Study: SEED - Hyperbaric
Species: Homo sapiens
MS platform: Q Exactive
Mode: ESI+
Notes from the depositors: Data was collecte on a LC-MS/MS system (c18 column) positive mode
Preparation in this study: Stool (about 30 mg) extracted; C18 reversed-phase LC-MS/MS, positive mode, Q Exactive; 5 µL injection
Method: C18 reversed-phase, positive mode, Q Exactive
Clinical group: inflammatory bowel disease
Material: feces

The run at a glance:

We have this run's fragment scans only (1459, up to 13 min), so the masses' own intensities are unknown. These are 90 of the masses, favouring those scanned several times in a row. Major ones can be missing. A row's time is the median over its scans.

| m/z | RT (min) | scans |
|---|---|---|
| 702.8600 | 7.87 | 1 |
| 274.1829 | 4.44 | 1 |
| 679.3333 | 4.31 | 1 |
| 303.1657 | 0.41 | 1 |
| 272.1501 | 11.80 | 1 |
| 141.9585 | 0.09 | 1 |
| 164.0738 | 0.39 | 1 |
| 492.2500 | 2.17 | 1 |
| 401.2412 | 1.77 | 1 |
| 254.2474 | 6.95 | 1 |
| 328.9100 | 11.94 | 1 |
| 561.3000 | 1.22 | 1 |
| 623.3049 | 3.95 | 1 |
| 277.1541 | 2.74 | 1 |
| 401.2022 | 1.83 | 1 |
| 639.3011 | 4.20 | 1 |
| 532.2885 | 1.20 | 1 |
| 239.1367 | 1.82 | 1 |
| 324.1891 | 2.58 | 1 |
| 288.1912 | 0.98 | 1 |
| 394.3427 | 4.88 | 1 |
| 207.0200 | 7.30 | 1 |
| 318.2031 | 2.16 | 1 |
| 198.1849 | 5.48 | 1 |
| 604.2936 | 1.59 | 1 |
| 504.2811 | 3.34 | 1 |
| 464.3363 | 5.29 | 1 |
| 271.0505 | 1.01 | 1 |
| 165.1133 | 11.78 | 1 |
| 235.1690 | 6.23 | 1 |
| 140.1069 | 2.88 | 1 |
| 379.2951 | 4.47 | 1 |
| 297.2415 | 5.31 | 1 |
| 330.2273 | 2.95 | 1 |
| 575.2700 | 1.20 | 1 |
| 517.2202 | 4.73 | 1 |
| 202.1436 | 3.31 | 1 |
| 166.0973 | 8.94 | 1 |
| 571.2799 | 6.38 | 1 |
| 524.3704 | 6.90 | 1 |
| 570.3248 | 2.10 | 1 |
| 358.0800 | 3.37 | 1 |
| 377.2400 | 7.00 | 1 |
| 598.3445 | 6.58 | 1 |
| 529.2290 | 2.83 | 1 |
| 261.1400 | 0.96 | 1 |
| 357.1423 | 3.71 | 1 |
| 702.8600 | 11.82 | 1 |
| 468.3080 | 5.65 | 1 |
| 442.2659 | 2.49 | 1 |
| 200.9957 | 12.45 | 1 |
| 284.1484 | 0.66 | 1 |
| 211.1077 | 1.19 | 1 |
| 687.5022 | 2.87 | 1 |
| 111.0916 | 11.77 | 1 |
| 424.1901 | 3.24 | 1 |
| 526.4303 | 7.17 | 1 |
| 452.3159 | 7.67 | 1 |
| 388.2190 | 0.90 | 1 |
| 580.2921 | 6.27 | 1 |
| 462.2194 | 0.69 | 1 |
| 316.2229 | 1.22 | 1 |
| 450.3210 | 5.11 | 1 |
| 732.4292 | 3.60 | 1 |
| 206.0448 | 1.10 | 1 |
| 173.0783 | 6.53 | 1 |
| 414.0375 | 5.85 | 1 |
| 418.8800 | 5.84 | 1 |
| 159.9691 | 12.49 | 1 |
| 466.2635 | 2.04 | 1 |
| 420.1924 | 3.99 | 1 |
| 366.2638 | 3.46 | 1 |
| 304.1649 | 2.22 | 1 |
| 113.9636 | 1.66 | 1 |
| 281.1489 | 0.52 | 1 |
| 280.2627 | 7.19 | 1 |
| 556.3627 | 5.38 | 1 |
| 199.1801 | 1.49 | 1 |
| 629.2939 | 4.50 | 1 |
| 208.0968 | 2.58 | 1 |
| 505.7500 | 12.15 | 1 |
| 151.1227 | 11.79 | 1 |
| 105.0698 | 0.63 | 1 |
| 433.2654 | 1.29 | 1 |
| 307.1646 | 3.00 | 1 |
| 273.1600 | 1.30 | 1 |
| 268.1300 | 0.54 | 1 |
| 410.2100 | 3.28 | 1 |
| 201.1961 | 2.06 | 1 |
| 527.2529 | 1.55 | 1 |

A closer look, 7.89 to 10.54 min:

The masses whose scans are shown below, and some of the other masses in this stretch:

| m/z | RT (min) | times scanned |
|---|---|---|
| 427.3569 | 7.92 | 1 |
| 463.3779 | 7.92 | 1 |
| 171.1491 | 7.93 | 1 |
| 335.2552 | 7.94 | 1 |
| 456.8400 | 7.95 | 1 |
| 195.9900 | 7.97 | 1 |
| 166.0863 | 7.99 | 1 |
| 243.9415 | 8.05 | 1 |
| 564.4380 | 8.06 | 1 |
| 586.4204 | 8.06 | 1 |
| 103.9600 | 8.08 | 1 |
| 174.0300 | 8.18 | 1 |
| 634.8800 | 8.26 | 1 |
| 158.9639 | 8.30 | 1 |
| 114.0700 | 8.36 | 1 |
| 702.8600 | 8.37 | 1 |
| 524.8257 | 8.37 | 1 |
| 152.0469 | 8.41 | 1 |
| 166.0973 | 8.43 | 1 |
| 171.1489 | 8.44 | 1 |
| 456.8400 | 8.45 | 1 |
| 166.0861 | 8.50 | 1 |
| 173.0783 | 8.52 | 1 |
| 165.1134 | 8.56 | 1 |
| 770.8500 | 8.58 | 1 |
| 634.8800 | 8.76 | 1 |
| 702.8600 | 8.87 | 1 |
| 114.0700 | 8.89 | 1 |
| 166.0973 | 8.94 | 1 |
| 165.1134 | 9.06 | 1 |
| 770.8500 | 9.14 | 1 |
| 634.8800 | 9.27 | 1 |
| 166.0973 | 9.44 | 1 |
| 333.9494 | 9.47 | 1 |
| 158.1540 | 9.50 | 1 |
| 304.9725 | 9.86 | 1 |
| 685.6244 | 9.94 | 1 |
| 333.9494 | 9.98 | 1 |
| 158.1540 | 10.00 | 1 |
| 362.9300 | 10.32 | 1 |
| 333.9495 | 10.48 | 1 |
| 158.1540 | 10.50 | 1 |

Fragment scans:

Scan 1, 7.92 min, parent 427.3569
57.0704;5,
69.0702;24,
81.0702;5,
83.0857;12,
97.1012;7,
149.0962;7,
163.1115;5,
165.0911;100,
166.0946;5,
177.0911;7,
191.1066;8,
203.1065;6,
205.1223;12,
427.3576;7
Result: Ion formula C29H47O2+; adduct and structure open. Estimated probability 0.99. Class: Prenol lipids.
Peaks:
- 427.3576 C29H47O2+ precursor
- 205.1223 C13H17O2+
- 203.1065 C13H15O2+
- 191.1066 C12H15O2+
- 177.0911 C11H13O2+
- 165.0911 C10H13O2+
- 163.1115 C11H15O+
- 149.0962 C10H13O+
- 97.1012 C7H13+
- 83.0857 C6H11+
- 81.0702 C6H9+
- 69.0702 C5H9+
- 57.0704 C4H9+

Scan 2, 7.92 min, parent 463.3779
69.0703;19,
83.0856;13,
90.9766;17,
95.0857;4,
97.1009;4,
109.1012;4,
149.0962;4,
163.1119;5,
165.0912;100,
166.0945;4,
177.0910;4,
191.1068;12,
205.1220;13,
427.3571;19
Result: Tentatively Cc1c(C)c2c(c(C)c1O)CCC(C)(CCCC(C)CCCC(C)(O)CCCC(C)(C)O)O2 or a related isomer (C29H50O4, [M+H]+). Estimated probability 0.52. Class: Prenol lipids.
Peaks:
- 427.3571 C29H47O2+ (2 H2O lost)
- 205.1220 C13H17O2+
- 191.1068 C12H15O2+
- 177.0910 C11H13O2+
- 165.0912 C10H13O2+
- 163.1119 C11H15O+
- 149.0962 C10H13O+
- 95.0857 C7H11+
- 83.0856 C6H11+
- 69.0703 C5H9+
Candidates for C29H50O4 [M+H]+, with the chance of each:
- Cc1c(C)c2c(c(C)c1O)CCC(C)(CCCC(C)CCCC(C)(O)CCCC(C)(C)O)O2 (0.39)
- Cc1c(C)c2c(c(C)c1O)CCC(C)(CCCC(C)CC(O)CC(C)CCCC(C)(C)O)O2 (0.06)
- other (0.55)

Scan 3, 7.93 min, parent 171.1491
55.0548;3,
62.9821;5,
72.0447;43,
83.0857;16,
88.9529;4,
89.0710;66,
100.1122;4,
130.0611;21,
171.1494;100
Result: Ion C9H19N2O+, likely [M+H]+ of C9H18N2O; structure open. Estimated probability 0.94.
Peaks:
- 171.1494 C9H19N2O+ precursor
- 100.1122 C6H14N+ (C3H5NO lost)
- 89.0710 C3H9N2O+ (C6H10 lost)
- 83.0857 C6H11+ (C3H8N2O lost)
- 72.0447 C3H6NO+ (C6H13N lost)
- 55.0548 C4H7+

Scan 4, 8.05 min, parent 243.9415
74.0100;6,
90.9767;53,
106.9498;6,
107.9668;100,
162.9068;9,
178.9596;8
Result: Reads as inorganic or metal-containing ion. Estimated probability 0.80.

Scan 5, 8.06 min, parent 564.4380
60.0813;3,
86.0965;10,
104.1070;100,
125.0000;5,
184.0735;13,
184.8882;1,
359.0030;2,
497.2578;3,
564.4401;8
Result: Ion C30H63NO6P+, likely [M+H]+ of C30H62NO6P; structure open. Estimated probability 0.94. Class: Glycerophospholipids.
Peaks:
- 564.4401 C30H63NO6P+ precursor
- 184.0735 C5H15NO4P+
- 125.0000 C2H6O4P+
- 104.1070 C5H14NO+
- 86.0965 C5H12N+

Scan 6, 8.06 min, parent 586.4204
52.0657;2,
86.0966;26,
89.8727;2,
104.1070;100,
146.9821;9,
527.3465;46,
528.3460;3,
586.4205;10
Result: Comes out with scan 5, and the two masses fit one molecule, C30H62NO6P, as [M+H]+ there and [M+Na]+ here. Probably LPC O-22:1, C30H62NO6P, as [M+Na]+. Estimated probability 0.89.
Peaks:
- 586.4205 C30H62NNaO6P+ precursor
- 527.3465 C27H53NaO6P+ (C3H9N lost)
- 146.9821 C2H5NaO4P+
- 104.1070 C5H14NO+
- 86.0966 C5H12N+

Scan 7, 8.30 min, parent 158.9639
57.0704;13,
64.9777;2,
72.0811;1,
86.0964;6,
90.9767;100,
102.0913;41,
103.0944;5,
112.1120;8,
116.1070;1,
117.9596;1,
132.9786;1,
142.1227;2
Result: Reads as salt cluster ion. A better scan would help confirm this. Estimated probability 0.78.

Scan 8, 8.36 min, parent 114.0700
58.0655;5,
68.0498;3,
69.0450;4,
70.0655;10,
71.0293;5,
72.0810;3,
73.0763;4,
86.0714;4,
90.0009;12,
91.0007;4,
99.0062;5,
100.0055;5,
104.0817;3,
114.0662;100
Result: Unknown.

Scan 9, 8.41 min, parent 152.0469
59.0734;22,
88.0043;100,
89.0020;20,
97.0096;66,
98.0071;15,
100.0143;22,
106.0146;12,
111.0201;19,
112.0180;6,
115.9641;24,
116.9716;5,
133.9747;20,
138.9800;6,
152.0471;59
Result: Tentative composition C6H11KNO+. Another ion of the same compound would help confirm this. Much of the strong signal is not assigned to this ion.

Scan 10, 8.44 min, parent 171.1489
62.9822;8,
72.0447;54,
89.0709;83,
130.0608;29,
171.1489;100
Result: Ion C9H19N2O+, likely [M+H]+ of C9H18N2O; structure open. Estimated probability 0.93.
Peaks:
- 171.1489 C9H19N2O+ precursor
- 89.0709 C3H9N2O+ (C6H10 lost)
- 72.0447 C3H6NO+ (C6H13N lost)
Candidates for C9H18N2O [M+H]+, with the chance of each:
- 3-Cyclohexyl-1,1-dimethylurea, CN(C)C(=O)NC1CCCCC1 (0.25)
- other (0.75)

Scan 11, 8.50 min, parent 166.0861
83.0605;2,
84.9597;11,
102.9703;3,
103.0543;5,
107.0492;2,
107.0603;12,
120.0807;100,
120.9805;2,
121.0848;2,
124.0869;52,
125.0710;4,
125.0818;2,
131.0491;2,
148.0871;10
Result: Best structure, with high confidence: Phenylalanine, NC(Cc1ccccc1)C(=O)O (C9H11NO2, [M+H]+). Estimated probability 0.90. Class: Carboxylic acids and derivatives.
Peaks:
- 120.0807 C8H10N+ phenylalanine immonium
- 103.0543 C8H7+ (CH5NO2 lost)
Candidates for C9H11NO2 [M+H]+, with the chance of each:
- Phenylalanine, NC(Cc1ccccc1)C(=O)O (0.90)
- other (0.10)

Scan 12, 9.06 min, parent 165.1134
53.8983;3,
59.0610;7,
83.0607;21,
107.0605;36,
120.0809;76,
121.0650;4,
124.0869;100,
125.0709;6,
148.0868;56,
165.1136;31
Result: Ion formula C8H13N4+; adduct and structure open. Estimated probability 1.00.
Peaks:
- 165.1136 C8H13N4+ precursor
- 148.0868 C8H10N3+ (NH3 lost)
- 124.0869 C6H10N3+ (C2H3N lost)
- 107.0605 C6H7N2+ (C2H6N2 lost)
- 83.0607 C4H7N2+ (C4H6N2 lost)
- 59.0610 C2H7N2+

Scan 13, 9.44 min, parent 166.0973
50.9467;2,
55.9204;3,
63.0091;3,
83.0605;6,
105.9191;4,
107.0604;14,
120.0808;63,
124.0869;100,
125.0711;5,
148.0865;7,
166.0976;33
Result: Ion C8H12N3O+, likely [M+H]+ of C8H11N3O; structure open. Estimated probability 0.84.
Peaks:
- 166.0976 C8H12N3O+ precursor
- 148.0865 C8H10N3+ (H2O lost)
- 125.0711 C6H9N2O+ (C2H3N lost)
- 124.0869 C6H10N3+ (C2H2O lost)
- 107.0604 C6H7N2+ (C2H5NO lost)
- 83.0605 C4H7N2+ (C4H5NO lost)

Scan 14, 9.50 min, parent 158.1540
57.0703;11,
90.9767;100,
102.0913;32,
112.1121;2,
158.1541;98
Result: Ion C9H20NO+, likely [M+H]+ of C9H19NO; structure open.

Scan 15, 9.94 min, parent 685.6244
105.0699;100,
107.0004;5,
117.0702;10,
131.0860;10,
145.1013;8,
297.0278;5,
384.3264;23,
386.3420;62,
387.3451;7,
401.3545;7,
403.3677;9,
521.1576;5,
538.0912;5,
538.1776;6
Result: Ion C44H81N2O3+, likely [M+H]+ of C44H80N2O3; structure open. Estimated probability 0.82. Class: Fatty Acyls.
Peaks:
- 403.3677 C26H47N2O+
- 386.3420 C26H44NO+
- 384.3264 C26H42NO+
- 145.1013 C11H13+
- 131.0860 C10H11+
- 117.0702 C9H9+
- 105.0699 C8H9+

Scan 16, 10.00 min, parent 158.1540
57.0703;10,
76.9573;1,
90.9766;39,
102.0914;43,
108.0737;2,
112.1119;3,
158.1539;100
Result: Ion C9H20NO+, likely [M+H]+ of C9H19NO; structure open. Estimated probability 0.99.
Peaks:
- 158.1539 C9H20NO+ precursor
- 112.1119 C7H14N+ (C2H6O lost)
- 102.0914 C5H12NO+ (C4H8 lost)
- 57.0703 C4H9+
Candidates for C9H19NO [M+H]+, with the chance of each:
- 3-methyl-N-(2-methylpropyl)butanamide, CC(C)CNC(=O)CC(C)C (0.04)
- N,N-dibutylformamide, CCCCN(C=O)CCCC (0.04)
- N-(2-methylpropyl)pentanamide, CCCCC(=O)NCC(C)C (0.04)
- other (0.88)

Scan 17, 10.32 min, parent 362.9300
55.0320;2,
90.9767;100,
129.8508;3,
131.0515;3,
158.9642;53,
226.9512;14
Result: Reads as salt cluster ion. Estimated probability 0.97.

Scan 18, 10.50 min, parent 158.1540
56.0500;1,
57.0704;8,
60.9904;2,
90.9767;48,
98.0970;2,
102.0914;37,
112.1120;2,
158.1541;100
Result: Ion C9H20NO+, likely [M+H]+ of C9H19NO; structure open.

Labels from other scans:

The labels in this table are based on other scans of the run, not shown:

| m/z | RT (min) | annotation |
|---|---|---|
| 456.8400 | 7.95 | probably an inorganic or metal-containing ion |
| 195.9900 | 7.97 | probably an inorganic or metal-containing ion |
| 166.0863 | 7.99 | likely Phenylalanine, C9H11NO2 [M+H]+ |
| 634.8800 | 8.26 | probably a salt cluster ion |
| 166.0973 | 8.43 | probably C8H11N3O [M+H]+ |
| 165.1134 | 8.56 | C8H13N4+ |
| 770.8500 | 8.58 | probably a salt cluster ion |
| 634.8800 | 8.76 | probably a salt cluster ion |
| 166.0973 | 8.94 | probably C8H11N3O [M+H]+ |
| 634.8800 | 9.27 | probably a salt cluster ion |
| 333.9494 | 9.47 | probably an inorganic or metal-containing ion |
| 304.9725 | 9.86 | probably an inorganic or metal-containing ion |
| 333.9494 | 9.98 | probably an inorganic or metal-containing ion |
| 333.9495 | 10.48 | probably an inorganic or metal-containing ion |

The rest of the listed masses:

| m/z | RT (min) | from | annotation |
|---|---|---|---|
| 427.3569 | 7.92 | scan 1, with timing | probably [M+H-2H2O]+ of the molecule that gives 463.3779 (C29H50O4) |
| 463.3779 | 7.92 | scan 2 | tentatively Cc1c(C)c2c(c(C)c1O)CCC(C)(CCCC(C)CCCC(C)(O)CCCC(C)(C)O)O2 or an isomer, C29H50O4 [M+H]+ |
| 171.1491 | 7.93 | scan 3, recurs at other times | probably C9H18N2O [M+H]+ (perhaps background, or a peak's tail) |
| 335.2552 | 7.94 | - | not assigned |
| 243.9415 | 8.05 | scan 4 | probably an inorganic or metal-containing ion |
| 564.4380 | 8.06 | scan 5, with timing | probably [M+H]+ of the molecule that gives 586.4204 (likely LPC O-22:1) |
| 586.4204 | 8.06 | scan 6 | likely LPC O-22:1, C30H62NO6P [M+Na]+ |
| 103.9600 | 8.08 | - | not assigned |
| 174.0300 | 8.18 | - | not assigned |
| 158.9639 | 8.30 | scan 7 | probably a salt cluster ion |
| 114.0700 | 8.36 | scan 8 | not assigned |
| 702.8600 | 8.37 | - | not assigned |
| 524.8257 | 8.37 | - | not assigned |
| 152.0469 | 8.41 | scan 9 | tentatively C6H11KNO+ (the spectrum may be mixed) |
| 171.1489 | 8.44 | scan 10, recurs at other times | probably C9H18N2O [M+H]+ (perhaps background, or a peak's tail) |
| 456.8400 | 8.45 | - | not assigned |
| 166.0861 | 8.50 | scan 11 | Phenylalanine, C9H11NO2 [M+H]+ |
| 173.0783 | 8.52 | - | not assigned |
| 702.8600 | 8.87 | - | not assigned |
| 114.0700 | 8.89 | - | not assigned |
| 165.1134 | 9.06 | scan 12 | C8H13N4+ |
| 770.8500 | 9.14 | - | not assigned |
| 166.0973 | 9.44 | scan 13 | probably C8H11N3O [M+H]+ |
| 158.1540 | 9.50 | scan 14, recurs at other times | probably C9H19NO [M+H]+ (perhaps background, or a peak's tail) |
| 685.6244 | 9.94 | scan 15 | probably C44H80N2O3 [M+H]+ |
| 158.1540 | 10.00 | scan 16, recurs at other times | probably C9H19NO [M+H]+ (perhaps background, or a peak's tail) |
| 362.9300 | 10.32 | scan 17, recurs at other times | probably a salt cluster ion (perhaps background, or a peak's tail) |
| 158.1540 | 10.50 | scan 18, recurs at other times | probably C9H19NO [M+H]+ (perhaps background, or a peak's tail) |

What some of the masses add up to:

- At 7.92 min, 2 masses probably come from one molecule, tentatively Cc1c(C)c2c(c(C)c1O)CCC(C)(CCCC(C)CCCC(C)(O)CCCC(C)(C)O)O2 or an isomer (C29H50O4): 463.3779 [M+H]+ and 427.3569 [M+H-2H2O]+.
- At 8.06 min, 2 masses probably come from one molecule, likely LPC O-22:1 (C30H62NO6P): 586.4204 [M+Na]+ and 564.4380 [M+H]+.